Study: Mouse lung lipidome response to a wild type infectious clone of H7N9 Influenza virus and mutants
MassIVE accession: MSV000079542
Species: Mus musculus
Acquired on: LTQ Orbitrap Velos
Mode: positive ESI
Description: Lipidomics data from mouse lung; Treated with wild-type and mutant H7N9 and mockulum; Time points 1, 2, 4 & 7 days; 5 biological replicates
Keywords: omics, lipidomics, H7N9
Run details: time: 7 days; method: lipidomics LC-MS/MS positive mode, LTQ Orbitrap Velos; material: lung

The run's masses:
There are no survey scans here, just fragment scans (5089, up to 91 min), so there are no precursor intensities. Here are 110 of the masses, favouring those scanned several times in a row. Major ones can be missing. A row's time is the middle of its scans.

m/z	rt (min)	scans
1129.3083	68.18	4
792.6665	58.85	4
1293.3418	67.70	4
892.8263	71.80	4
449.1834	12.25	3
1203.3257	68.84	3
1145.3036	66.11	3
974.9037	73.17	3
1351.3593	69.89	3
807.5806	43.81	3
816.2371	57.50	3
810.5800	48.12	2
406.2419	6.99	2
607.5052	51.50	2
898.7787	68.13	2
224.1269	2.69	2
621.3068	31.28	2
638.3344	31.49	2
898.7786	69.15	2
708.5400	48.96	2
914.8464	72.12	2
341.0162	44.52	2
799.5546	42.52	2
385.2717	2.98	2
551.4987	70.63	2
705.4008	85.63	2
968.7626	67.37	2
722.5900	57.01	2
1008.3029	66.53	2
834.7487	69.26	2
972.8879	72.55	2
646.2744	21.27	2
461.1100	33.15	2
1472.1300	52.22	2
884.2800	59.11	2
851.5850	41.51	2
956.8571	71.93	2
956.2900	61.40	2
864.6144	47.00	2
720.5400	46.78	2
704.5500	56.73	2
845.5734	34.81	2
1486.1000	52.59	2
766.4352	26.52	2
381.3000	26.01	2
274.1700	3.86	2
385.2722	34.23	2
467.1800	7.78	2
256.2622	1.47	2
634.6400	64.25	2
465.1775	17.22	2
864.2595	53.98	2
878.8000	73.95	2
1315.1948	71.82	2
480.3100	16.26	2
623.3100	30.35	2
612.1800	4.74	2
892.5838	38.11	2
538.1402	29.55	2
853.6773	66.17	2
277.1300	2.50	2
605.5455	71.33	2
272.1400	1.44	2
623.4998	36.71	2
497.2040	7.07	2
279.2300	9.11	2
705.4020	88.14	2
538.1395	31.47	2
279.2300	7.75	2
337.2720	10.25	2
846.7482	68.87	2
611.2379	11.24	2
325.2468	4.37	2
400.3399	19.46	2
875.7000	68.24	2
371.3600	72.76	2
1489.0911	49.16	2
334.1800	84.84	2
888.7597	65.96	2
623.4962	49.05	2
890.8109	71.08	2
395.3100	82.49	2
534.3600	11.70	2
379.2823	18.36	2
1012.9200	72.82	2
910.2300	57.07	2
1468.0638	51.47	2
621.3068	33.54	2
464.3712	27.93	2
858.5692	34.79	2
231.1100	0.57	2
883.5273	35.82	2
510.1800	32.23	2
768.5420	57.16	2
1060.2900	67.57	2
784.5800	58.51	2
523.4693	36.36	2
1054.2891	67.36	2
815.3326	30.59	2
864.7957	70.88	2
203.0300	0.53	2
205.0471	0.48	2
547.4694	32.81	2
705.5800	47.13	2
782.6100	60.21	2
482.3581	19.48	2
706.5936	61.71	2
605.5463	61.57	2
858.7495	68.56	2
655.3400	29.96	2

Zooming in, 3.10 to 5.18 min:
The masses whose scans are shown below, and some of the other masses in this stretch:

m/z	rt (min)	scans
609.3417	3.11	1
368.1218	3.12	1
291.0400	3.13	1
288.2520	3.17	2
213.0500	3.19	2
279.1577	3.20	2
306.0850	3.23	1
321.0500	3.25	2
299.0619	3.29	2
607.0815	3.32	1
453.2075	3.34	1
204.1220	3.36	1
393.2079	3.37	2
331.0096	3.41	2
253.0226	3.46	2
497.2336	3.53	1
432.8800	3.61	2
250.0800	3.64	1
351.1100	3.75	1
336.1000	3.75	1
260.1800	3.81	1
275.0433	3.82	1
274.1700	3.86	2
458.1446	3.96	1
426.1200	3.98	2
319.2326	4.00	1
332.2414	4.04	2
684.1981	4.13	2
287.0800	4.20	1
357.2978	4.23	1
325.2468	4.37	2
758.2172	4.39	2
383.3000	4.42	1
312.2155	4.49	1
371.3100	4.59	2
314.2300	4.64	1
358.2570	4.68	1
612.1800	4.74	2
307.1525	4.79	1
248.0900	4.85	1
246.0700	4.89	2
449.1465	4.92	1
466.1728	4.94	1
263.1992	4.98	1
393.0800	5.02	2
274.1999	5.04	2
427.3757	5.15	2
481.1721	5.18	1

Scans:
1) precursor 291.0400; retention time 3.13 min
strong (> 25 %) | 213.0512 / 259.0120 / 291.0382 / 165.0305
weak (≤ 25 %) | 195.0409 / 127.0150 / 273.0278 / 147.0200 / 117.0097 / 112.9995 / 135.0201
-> Likely metal adduct ion.

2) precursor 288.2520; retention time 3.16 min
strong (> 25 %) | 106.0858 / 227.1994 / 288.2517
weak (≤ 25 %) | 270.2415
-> Likely Lauryl diethanolamide, CCCCCCCCCCCC(=O)N(CCO)CCO or a close isomer (C16H33NO3, [M+H]+). Class: Fatty Acyls.
Ranked candidates for C16H33NO3 [M+H]+:
Lauryl diethanolamide, CCCCCCCCCCCC(=O)N(CCO)CCO, p=43%
not listed, p=57%
Peaks:
288.2517 C16H34NO3+ (precursor)
270.2415 C16H32NO2+
227.1994 C14H27O2+
106.0858 C4H12NO2+

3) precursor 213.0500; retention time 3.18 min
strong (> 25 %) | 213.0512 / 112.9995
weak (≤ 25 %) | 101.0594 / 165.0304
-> Best ion formula, uncertain: C6H14O6P+.
Peaks:
213.0512 C6H14O6P+ (precursor)
165.0304 C5H10O4P+
112.9995 CH6O4P+
101.0594 C5H9O2+

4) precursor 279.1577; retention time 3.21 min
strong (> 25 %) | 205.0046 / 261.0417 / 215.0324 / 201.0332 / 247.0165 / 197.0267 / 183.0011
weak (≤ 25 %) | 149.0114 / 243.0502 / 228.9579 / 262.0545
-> Ion formula C16H23O4+; adduct and structure open. A better scan would help confirm this. Much of the strong signal is not assigned to this ion.

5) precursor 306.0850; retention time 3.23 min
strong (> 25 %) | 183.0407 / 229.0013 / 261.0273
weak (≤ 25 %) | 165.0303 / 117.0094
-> Precursor loses C2H7N to 261.0273. Formula candidates: C8H22NO7P2+ 0.09. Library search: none.

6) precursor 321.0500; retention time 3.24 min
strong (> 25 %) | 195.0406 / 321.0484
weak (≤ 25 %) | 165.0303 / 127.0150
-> Formula candidates: C16H14ClO5+ 0.09; C12H14N2NaO5S+ 0.09. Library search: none.

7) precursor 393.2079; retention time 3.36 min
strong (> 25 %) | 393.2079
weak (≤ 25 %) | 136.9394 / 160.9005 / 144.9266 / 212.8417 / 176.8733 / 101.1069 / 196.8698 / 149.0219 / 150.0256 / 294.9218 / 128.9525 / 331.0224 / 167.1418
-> Best ion formula, uncertain: C16H34NaO9+. Another ion of the same compound would help confirm this.

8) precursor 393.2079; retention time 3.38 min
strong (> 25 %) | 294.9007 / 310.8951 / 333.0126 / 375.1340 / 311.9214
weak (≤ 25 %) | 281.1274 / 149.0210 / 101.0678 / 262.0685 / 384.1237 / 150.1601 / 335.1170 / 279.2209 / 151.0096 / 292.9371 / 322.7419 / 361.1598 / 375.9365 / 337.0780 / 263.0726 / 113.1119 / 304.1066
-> Best ion formula, uncertain: C16H34NaO9+. Another ion of the same compound would help confirm this. Much of the strong signal is not assigned to this ion.

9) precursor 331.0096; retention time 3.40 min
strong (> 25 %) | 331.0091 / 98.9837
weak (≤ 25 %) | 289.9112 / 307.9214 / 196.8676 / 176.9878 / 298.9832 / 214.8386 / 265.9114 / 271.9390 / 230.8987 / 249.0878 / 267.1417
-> Likely inorganic or metal-containing ion.

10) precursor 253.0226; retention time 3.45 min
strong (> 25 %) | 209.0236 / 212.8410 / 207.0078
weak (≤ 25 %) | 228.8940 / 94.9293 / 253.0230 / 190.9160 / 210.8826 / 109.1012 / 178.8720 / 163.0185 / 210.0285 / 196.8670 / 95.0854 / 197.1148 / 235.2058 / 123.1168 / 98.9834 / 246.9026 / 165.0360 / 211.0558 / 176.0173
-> No formula scored well. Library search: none.

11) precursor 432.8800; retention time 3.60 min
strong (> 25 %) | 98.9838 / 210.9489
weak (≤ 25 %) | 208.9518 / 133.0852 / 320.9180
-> Likely inorganic or metal-containing ion.

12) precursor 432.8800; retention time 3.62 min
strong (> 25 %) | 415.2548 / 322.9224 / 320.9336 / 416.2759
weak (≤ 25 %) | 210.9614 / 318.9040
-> Likely inorganic or metal-containing ion. A better scan would help confirm this.

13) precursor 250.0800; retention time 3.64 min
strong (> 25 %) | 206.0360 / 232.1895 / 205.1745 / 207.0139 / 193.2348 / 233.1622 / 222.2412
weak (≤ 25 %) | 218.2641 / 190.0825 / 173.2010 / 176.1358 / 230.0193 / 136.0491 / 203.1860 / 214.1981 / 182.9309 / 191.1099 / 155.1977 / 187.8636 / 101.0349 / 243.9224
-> Small ions: 136.0491 C6H6N3O+. No formula scored well. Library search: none.

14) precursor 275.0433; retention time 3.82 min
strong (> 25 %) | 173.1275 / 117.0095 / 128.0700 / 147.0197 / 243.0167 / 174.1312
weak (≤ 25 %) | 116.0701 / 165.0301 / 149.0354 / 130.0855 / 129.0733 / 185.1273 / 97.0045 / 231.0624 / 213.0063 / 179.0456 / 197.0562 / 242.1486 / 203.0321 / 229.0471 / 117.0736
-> Precursor loses CH4O to 243.0167. Small ions: 128.0700 C6H10NO2+, 116.0701 C5H10NO2+. No formula scored well. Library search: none.

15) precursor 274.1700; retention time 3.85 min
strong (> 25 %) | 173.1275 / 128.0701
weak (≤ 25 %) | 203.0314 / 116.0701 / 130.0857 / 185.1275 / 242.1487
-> No formula scored well. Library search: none.

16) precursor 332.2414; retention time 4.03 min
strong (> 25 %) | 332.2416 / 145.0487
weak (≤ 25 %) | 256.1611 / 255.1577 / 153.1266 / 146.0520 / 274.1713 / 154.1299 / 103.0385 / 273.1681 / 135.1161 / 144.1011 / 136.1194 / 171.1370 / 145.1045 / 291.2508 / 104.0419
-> Tentatively the lipid CAR 10:0;O (C17H33NO5, [M+H]+).
Peaks:
332.2416 C17H34NO5+ (precursor)
273.1681 C14H25O5+
255.1577 C14H23O4+
171.1370 C10H19O2+
153.1266 C10H17O+
145.0487 C6H9O4+
144.1011 C7H14NO2+
135.1161 C10H15+
103.0385 C4H7O3+

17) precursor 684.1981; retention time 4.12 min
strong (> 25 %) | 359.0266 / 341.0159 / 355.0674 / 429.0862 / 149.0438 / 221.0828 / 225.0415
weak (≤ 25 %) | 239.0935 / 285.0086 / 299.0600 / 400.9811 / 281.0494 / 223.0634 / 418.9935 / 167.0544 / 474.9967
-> Likely siloxane background ion.

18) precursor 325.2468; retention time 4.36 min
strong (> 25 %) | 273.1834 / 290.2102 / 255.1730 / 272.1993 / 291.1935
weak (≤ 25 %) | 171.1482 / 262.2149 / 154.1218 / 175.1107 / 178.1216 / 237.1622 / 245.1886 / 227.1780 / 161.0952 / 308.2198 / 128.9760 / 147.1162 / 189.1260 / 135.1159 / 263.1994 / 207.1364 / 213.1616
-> Best ion formula, uncertain: C18H33N2O3+. This spectrum alone may not be enough to confirm it.
Peaks:
308.2198 C18H30NO3+
290.2102 C18H28NO2+
272.1993 C18H26NO+
263.1994 C17H27O2+
262.2149 C17H28NO+
245.1886 C17H25O+
227.1780 C17H23+
207.1364 C13H19O2+
178.1216 C11H16NO+
175.1107 C12H15O+
171.1482 C9H19N2O+
161.0952 C11H13O+
154.1218 C9H16NO+
147.1162 C11H15+
135.1159 C10H15+

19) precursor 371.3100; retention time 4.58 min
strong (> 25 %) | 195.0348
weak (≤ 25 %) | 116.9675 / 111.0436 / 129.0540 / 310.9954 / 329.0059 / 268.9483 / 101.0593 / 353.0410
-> Small ions: 129.0540 C6H9O3+, 111.0436 C6H7O2+. No formula scored well. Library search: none.

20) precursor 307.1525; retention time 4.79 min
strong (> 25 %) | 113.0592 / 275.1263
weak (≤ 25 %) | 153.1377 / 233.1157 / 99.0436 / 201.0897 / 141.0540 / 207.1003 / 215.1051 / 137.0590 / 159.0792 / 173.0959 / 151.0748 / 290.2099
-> Best ion formula, uncertain: C17H23O5+.
Peaks:
275.1263 C16H19O4+
233.1157 C14H17O3+
215.1051 C14H15O2+
207.1003 C12H15O3+
201.0897 C13H13O2+
173.0959 C12H13O+
159.0792 C11H11O+
151.0748 C9H11O2+
141.0540 C7H9O3+
137.0590 C8H9O2+
113.0592 C6H9O2+
99.0436 C5H7O2+

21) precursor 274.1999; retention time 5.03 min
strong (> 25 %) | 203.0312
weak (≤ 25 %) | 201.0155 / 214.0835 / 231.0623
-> Best ion formula, uncertain: C14H28NO4+. A better scan would help confirm this. Much of the strong signal is not assigned to this ion.

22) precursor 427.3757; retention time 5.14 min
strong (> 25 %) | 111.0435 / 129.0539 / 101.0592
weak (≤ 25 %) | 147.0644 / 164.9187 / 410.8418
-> C26H51O4+; most likely C26H50O4 as [M+H]+. No structure assigned. Class: Fatty Acyls.
Ranked candidates for C26H50O4 [M+H]+:
bis(8-methylnonyl) hexanedioate, CC(C)CCCCCCCOC(=O)CCCCC(=O)OCCCCCCCC(C)C, p=21%
didecyl hexanedioate, CCCCCCCCCCOC(=O)CCCCC(=O)OCCCCCCCCCC, p=8%
bis(5-methyl-2-propan-2-ylhexyl) hexanedioate, CC(C)CCC(COC(=O)CCCCC(=O)OCC(CCC(C)C)C(C)C)C(C)C, p=3%
not listed, p=68%
Peaks:
147.0644 C6H11O4+
129.0539 C6H9O3+
111.0435 C6H7O2+
101.0592 C5H9O2+

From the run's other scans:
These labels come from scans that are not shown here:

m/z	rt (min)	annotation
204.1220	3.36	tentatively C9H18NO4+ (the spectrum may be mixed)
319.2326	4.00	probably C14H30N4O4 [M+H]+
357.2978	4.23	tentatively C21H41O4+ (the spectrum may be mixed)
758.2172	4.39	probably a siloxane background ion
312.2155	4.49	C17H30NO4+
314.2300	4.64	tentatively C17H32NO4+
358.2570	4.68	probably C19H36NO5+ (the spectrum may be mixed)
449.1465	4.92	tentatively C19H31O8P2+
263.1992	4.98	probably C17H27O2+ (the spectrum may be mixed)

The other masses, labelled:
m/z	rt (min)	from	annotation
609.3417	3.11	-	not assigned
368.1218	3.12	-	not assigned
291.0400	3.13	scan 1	probably a metal adduct ion
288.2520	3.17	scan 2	likely Lauryl diethanolamide or an isomer, C16H33NO3 [M+H]+, usually a lab contaminant
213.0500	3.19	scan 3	tentatively C6H14O6P+
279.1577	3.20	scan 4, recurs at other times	probably C16H23O4+ (the spectrum may be mixed) (perhaps background, or a peak's tail)
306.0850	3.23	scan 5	not assigned
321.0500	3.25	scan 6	not assigned
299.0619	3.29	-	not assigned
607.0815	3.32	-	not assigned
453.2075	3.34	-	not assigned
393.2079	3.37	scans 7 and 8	tentatively C16H34NaO9+
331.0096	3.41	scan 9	probably an inorganic or metal-containing ion
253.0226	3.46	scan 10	not assigned
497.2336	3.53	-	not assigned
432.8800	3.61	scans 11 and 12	probably an inorganic or metal-containing ion
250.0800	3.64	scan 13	not assigned
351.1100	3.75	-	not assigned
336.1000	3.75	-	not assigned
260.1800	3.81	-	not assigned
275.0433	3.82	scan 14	not assigned
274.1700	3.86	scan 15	not assigned
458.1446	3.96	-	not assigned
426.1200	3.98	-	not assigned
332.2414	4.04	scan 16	tentatively CAR 10:0;O, C17H33NO5 [M+H]+
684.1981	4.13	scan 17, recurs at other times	probably a siloxane background ion (perhaps background, or a peak's tail)
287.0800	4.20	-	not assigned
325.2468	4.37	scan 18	tentatively C18H33N2O3+
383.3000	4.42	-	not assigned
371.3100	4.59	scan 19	not assigned
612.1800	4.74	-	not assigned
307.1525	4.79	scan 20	tentatively C17H23O5+
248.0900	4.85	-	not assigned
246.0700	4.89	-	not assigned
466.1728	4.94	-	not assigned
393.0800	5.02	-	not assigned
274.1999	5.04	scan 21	tentatively C14H28NO4+ (the spectrum may be mixed)
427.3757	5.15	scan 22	probably C26H50O4 [M+H]+
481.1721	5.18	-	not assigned